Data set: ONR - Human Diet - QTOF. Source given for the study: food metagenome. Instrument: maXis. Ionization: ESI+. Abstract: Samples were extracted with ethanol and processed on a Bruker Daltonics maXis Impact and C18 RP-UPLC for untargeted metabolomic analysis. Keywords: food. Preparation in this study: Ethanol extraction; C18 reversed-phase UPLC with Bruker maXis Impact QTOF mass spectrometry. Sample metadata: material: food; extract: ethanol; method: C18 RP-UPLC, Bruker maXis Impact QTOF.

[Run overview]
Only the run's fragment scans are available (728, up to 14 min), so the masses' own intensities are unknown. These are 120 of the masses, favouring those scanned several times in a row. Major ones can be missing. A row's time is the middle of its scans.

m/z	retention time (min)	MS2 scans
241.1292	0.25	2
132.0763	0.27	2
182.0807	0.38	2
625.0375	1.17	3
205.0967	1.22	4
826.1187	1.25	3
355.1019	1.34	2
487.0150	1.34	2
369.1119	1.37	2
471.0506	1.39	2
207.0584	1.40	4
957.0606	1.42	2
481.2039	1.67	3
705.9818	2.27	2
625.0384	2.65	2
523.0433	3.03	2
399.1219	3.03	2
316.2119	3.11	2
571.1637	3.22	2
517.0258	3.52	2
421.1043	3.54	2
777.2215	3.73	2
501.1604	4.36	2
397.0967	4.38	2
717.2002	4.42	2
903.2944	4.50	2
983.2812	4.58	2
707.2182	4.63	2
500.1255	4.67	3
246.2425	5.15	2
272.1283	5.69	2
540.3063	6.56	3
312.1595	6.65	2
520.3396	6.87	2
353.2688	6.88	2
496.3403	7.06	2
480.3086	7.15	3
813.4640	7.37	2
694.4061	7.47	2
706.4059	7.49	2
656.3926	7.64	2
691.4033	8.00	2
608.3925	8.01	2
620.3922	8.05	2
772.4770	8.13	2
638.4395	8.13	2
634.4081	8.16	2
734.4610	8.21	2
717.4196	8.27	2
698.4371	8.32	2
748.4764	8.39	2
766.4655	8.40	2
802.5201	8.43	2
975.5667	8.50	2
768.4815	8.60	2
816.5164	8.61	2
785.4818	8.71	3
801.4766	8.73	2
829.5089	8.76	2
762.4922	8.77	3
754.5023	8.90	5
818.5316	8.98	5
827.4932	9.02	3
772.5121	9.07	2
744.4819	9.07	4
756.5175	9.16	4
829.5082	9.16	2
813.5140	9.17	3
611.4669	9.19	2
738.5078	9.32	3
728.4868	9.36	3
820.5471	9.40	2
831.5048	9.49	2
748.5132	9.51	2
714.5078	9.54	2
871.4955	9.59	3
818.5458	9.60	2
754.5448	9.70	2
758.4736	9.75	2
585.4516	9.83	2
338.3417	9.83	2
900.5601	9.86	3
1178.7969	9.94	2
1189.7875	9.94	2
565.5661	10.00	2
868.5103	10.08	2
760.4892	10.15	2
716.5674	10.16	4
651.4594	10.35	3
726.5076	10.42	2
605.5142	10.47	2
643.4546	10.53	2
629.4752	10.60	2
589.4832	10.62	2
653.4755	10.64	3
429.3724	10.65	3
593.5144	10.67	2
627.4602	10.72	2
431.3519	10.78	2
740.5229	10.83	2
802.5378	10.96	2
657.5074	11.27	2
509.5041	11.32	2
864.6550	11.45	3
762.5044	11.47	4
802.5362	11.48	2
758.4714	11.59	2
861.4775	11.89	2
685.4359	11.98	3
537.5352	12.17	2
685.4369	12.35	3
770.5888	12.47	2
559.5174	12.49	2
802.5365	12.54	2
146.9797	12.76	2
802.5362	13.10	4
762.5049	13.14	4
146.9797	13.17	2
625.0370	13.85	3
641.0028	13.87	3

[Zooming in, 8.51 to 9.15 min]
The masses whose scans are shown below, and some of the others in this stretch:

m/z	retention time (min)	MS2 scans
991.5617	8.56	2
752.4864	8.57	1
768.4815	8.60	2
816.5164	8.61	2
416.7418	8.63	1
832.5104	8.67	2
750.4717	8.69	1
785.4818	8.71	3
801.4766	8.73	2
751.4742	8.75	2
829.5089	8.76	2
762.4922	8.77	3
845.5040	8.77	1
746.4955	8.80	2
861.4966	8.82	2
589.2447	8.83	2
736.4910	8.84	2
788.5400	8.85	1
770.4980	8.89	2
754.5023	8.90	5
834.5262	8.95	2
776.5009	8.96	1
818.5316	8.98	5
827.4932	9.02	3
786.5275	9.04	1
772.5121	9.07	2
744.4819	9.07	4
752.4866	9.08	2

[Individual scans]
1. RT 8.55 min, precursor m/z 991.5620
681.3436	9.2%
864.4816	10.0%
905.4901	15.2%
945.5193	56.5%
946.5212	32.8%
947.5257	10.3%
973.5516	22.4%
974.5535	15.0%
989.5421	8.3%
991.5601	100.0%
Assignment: Mass differences fit H2O to 973.5516, C2H6O to 945.5193. No confident formula. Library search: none.

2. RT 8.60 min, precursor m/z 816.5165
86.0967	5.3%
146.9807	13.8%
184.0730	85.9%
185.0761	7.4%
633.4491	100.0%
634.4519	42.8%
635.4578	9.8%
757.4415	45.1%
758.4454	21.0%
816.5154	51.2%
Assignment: Ion C44H76NNaO9P+, likely [M+Na]+ of C44H76NO9P; structure open.
Annotated peaks:
- 86.0967 = C5H12N+
- 146.9807 = C2H5NaO4P+
- 757.4415 = C41H67NaO9P+
- 816.5154 = C44H76NNaO9P+ precursor

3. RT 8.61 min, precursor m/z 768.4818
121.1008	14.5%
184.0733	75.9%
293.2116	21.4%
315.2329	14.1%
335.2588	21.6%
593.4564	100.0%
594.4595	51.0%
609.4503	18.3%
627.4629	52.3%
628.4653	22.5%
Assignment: Tentative composition C41H71NO10P+.
Annotated peaks:
- 121.1008 = C9H13+
- 293.2116 = C18H29O3+
- 335.2588 = C21H35O3+
- 593.4564 = C39H61O4+
- 627.4629 = C39H63O6+

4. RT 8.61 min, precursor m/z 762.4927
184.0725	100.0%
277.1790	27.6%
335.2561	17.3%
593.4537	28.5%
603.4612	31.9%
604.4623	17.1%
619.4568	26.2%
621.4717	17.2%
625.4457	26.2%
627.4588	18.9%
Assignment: Tentative composition C39H73NO11P+. A better scan would help confirm this.
Annotated peaks:
- 277.1790 = C17H25O3+
- 335.2561 = C21H35O3+
- 593.4537 = C32H66O7P+
- 603.4612 = C37H63O6+
- 604.4623 = C37H65O4P+•
- 619.4568 = C37H63O7+
- 621.4717 = C37H65O7+
- 625.4457 = C35H64NO6P+•
- 627.4588 = C32H68O9P+

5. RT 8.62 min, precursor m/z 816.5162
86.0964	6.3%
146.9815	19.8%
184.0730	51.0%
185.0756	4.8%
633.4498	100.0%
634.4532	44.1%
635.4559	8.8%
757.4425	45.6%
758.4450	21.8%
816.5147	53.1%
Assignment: Ion C44H76NNaO9P+, likely [M+Na]+ of C44H76NO9P; structure open. Class: Glycerophospholipids.
Annotated peaks:
- 86.0964 = C5H12N+
- 146.9815 = C2H5NaO4P+
- 757.4425 = C41H67NaO9P+
- 816.5147 = C44H76NNaO9P+ precursor

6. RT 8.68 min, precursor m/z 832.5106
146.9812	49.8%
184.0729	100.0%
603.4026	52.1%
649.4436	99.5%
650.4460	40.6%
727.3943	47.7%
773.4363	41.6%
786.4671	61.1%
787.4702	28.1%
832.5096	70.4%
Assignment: Tentative composition C44H76NNaO10P+.
Annotated peaks:
- 146.9812 = C2H5NaO4P+
- 773.4363 = C41H67NaO10P+
- 786.4671 = C42H70NNaO9P+

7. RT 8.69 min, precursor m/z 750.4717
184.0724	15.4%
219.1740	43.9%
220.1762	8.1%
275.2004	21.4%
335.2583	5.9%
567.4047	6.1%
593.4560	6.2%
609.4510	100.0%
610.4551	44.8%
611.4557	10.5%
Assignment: Ion formula C41H69NO9P+; adduct and structure open. Class: Glycerophospholipids.
Annotated peaks:
- 219.1740 = C15H23O+
- 275.2004 = C18H27O2+
- 335.2583 = C21H35O3+
- 567.4047 = C36H55O5+
- 593.4560 = C39H61O4+
- 609.4510 = C39H61O5+

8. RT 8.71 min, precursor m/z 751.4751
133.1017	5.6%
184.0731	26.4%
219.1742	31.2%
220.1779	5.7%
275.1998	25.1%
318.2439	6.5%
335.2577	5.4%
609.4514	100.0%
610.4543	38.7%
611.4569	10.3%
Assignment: Tentative composition C41H69NO9P+. The selected precursor is its M+1 isotope peak.

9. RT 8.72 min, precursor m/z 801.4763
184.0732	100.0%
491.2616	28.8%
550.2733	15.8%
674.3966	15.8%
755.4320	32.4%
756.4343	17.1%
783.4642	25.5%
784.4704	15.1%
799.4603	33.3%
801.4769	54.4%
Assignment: Mass differences fit H2O to 783.4642, C2H6O to 755.4320. No confident formula. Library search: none.

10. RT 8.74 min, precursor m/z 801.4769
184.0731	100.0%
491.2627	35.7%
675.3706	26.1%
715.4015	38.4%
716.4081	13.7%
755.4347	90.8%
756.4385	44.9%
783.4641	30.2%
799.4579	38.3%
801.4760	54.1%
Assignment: Mass differences fit H2O to 783.4641, C2H6O to 755.4347. No confident formula. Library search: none.

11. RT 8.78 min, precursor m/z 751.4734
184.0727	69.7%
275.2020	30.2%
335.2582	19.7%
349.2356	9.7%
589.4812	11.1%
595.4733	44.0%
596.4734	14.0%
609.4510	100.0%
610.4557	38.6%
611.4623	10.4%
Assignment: No confident formula. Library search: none.

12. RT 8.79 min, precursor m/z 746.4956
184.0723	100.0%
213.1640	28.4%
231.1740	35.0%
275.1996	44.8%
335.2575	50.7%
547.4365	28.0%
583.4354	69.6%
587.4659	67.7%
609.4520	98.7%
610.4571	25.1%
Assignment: Tentative composition C39H73NO10P+.
Annotated peaks:
- 213.1640 = C16H21+
- 231.1740 = C16H23O+
- 275.1996 = C18H27O2+
- 335.2575 = C21H35O3+
- 583.4354 = C37H59O5+
- 587.4659 = C37H63O5+
- 609.4520 = C35H64NO5P+•

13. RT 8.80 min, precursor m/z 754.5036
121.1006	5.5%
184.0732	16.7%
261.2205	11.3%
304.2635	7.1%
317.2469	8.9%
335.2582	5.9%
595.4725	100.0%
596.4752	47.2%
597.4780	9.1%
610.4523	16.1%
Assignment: Ion formula C41H73NO9P+; adduct and structure open.
Annotated peaks:
- 121.1006 = C9H13+
- 261.2205 = C18H29O+
- 304.2635 = C20H34NO+
- 317.2469 = C21H33O2+
- 335.2582 = C21H35O3+
- 595.4725 = C39H63O4+

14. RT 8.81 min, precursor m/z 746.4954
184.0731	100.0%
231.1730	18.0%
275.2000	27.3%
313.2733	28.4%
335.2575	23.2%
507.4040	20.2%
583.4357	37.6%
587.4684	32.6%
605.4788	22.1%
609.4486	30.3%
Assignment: Tentative composition C39H73NO10P+.
Annotated peaks:
- 231.1730 = C16H23O+
- 275.2000 = C18H27O2+
- 313.2733 = C19H37O3+
- 335.2575 = C21H35O3+
- 507.4040 = C31H55O5+
- 583.4357 = C37H59O5+
- 605.4788 = C37H65O6+
- 609.4486 = C32H66O8P+

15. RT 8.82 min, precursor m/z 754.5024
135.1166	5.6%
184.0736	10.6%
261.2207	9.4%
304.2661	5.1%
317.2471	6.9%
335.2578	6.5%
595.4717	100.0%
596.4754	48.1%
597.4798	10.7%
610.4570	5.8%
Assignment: Ion formula C41H73NO9P+; adduct and structure open. Class: Glycerophospholipids.
Annotated peaks:
- 135.1166 = C10H15+
- 261.2207 = C18H29O+
- 317.2471 = C21H33O2+
- 335.2578 = C21H35O3+
- 595.4717 = C39H63O4+
- 610.4570 = C35H65NO5P+

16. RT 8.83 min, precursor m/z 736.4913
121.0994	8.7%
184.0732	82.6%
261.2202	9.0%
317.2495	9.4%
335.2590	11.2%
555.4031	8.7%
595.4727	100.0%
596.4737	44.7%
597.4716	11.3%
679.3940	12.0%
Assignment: Ion formula C41H71NO8P+; adduct and structure open. Class: Glycerophospholipids.
Annotated peaks:
- 261.2202 = C18H29O+
- 595.4727 = C39H63O4+

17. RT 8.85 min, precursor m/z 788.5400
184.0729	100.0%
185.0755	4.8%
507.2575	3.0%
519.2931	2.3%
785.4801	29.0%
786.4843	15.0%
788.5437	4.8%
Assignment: Likely the lipid PS 36:2 (C42H78NO10P, [M+H]+).

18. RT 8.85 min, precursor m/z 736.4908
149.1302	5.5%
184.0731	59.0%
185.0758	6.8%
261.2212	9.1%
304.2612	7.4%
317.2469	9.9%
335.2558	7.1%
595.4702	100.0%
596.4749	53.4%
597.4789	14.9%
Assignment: Ion formula C41H71NO8P+; adduct and structure open. Class: Glycerophospholipids.
Annotated peaks:
- 261.2212 = C18H29O+
- 304.2612 = C20H34NO+
- 317.2469 = C21H33O2+
- 335.2558 = C21H35O3+
- 595.4702 = C39H63O4+

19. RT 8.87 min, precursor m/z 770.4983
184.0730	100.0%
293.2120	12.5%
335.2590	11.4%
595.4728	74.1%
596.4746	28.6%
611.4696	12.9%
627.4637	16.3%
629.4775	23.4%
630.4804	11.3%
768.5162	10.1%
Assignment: Tentative composition C41H73NO10P+.
Annotated peaks:
- 595.4728 = C39H63O4+
- 629.4775 = C39H65O6+

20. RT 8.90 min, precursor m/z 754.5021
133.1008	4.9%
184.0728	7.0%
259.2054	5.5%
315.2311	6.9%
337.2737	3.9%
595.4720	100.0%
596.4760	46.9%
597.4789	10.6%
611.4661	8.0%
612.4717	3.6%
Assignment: Ion formula C41H73NO9P+; adduct and structure open. Class: Glycerophospholipids.
Annotated peaks:
- 133.1008 = C10H13+
- 259.2054 = C18H27O+
- 315.2311 = C21H31O2+
- 595.4720 = C39H63O4+
- 611.4661 = C39H63O5+

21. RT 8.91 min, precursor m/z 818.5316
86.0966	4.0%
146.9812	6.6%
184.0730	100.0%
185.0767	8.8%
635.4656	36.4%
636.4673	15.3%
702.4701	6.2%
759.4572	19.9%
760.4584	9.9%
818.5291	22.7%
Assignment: Tentative composition C44H78NNaO9P+.
Annotated peaks:
- 86.0966 = C5H12N+
- 146.9812 = C2H5NaO4P+
- 759.4572 = C41H69NaO9P+
- 818.5291 = C44H78NNaO9P+ precursor

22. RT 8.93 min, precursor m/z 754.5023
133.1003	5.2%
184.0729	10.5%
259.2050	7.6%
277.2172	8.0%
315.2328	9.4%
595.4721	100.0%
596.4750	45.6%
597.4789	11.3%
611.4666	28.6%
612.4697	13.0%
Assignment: Tentative composition C41H73NO9P+. Class: Glycerophospholipids. A better scan would help confirm this.
Annotated peaks:
- 133.1003 = C10H13+
- 259.2050 = C18H27O+
- 595.4721 = C39H63O4+
- 611.4666 = C39H63O5+

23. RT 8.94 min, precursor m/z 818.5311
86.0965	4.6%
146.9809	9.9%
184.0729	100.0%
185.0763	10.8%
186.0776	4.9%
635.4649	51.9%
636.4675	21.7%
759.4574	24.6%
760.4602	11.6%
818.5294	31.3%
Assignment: Tentative composition C44H78NNaO9P+.
Annotated peaks:
- 86.0965 = C5H12N+
- 146.9809 = C2H5NaO4P+
- 759.4574 = C41H69NaO9P+
- 818.5294 = C44H78NNaO9P+ precursor

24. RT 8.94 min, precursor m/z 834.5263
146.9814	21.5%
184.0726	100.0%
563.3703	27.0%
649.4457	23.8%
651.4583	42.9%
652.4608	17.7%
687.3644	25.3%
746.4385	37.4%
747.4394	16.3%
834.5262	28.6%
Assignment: Tentatively the lipid PC 38:8;O2 (C46H76NO10P, [M+H]+). A better scan would help confirm this.
Annotated peaks:
- 649.4457 = C41H61O6+
- 746.4385 = C41H65NO9P+
- 834.5262 = C46H77NO10P+ precursor

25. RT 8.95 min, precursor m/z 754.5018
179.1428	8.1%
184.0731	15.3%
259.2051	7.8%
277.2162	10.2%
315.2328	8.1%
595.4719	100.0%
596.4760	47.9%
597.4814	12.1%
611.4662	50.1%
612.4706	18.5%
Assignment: Tentative composition C41H73NO9P+. Class: Glycerophospholipids. A better scan would help confirm this.
Annotated peaks:
- 179.1428 = C12H19O+
- 259.2051 = C18H27O+
- 277.2162 = C18H29O2+
- 595.4719 = C39H63O4+
- 611.4662 = C39H63O5+

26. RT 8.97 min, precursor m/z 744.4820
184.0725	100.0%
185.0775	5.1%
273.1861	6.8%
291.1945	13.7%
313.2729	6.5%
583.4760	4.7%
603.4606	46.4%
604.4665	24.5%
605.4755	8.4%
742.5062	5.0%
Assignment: Tentative composition C39H71NO10P+. Class: Glycerophospholipids.
Annotated peaks:
- 291.1945 = C18H27O3+
- 313.2729 = C19H37O3+
- 603.4606 = C37H63O6+
- 604.4665 = C33H67NO6P+
- 605.4755 = C37H65O6+

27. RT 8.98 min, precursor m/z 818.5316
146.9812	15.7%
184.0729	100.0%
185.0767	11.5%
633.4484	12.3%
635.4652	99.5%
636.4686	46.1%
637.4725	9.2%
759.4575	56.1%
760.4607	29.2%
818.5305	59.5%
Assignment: Tentative composition C44H78NNaO9P+.
Annotated peaks:
- 146.9812 = C2H5NaO4P+
- 759.4575 = C41H69NaO9P+
- 760.4607 = C41H70NaO9P+•
- 818.5305 = C44H78NNaO9P+ precursor

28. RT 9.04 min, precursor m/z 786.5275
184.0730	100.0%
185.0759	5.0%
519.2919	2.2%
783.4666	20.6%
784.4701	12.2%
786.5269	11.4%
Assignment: Tentative composition C42H77NO10P+. Class: Glycerophospholipids.

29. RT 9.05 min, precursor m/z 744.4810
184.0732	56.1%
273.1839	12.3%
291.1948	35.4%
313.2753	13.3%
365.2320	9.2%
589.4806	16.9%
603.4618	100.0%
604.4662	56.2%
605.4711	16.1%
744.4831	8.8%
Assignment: Tentative composition C39H71NO10P+.
Annotated peaks:
- 273.1839 = C18H25O2+
- 291.1948 = C18H27O3+
- 313.2753 = C22H35N+•
- 365.2320 = C21H33O5+
- 589.4806 = C37H65O5+
- 603.4618 = C37H63O6+
- 604.4662 = C33H67NO6P+
- 744.4831 = C39H71NO10P+ precursor

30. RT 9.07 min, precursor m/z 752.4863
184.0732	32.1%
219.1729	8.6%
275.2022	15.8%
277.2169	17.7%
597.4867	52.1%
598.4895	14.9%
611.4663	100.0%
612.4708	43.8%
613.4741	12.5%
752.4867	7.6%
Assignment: Tentative composition C41H71NO9P+. Class: Glycerophospholipids.
Annotated peaks:
- 219.1729 = C15H23O+
- 597.4867 = C39H65O4+
- 611.4663 = C39H63O5+
- 752.4867 = C41H71NO9P+ precursor

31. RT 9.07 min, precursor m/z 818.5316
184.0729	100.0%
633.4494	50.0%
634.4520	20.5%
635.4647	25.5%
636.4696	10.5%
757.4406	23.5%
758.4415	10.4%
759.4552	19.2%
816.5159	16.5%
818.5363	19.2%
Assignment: Tentative composition C44H78NNaO9P+. Class: Glycerophospholipids.
Annotated peaks:
- 759.4552 = C41H69NaO9P+
- 818.5363 = C44H78NNaO9P+ precursor

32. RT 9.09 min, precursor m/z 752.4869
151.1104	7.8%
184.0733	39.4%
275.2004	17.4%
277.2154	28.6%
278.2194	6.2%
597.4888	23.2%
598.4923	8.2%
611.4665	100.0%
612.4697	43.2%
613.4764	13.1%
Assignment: Tentative composition C41H71NO9P+. Class: Glycerophospholipids.
Annotated peaks:
- 151.1104 = C10H15O+
- 275.2004 = C18H27O2+
- 277.2154 = C18H29O2+
- 597.4888 = C39H65O4+
- 611.4665 = C39H63O5+

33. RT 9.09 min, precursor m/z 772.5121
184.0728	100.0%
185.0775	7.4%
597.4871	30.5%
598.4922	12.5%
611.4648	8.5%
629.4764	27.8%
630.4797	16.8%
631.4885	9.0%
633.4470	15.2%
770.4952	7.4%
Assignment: Tentative composition C41H75NO10P+. Class: Glycerophospholipids.
Annotated peaks:
- 597.4871 = C39H65O4+
- 631.4885 = C39H67O6+
- 633.4470 = C34H66O8P+

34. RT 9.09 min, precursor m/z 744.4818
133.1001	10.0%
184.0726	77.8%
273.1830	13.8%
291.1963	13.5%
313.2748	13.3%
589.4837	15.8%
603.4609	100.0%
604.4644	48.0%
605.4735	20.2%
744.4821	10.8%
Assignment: Tentative composition C39H71NO10P+. Class: Glycerophospholipids.
Annotated peaks:
- 133.1001 = C10H13+
- 273.1830 = C18H25O2+
- 313.2748 = C22H35N+•
- 589.4837 = C37H65O5+
- 603.4609 = C37H63O6+
- 605.4735 = C37H65O6+
- 744.4821 = C39H71NO10P+ precursor

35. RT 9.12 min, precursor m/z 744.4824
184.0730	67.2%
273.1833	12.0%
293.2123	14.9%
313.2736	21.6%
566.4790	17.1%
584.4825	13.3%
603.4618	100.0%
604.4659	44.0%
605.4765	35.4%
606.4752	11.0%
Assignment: Tentative composition C39H71NO10P+. Class: Glycerophospholipids.
Annotated peaks:
- 273.1833 = C18H25O2+
- 293.2123 = C21H27N+•
- 313.2736 = C19H37O3+
- 566.4790 = C34H64NO5+
- 603.4618 = C37H63O6+
- 605.4765 = C37H65O6+
- 606.4752 = C37H67O4P+•

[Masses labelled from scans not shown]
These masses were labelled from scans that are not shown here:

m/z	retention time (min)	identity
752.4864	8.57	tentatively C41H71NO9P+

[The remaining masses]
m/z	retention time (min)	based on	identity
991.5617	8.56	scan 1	unassigned
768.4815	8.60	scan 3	tentatively C41H71NO10P+
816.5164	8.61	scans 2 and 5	probably C44H76NO9P [M+Na]+
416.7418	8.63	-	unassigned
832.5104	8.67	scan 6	tentatively C44H76NNaO10P+
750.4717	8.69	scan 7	C41H69NO9P+
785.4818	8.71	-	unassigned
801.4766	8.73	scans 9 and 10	unassigned
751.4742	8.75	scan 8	perhaps an isotope peak of C41H69NO9P+
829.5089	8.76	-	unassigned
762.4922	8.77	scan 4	tentatively C39H73NO11P+
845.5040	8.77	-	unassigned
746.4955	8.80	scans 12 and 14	tentatively C39H73NO10P+
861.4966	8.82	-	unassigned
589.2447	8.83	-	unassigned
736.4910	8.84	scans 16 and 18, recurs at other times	C41H71NO8P+ (perhaps background, or a peak's tail)
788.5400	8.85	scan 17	likely PS 36:2, C42H78NO10P [M+H]+
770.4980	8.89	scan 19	tentatively C41H73NO10P+
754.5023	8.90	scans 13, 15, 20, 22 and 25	C41H73NO9P+
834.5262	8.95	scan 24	tentatively PC 38:8;O2, C46H76NO10P [M+H]+
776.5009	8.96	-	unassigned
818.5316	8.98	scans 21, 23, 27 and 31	tentatively C44H78NNaO9P+
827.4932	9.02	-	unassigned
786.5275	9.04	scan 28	tentatively C42H77NO10P+
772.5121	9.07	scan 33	tentatively C41H75NO10P+
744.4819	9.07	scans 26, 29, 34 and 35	tentatively C39H71NO10P+
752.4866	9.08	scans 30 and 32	tentatively C41H71NO9P+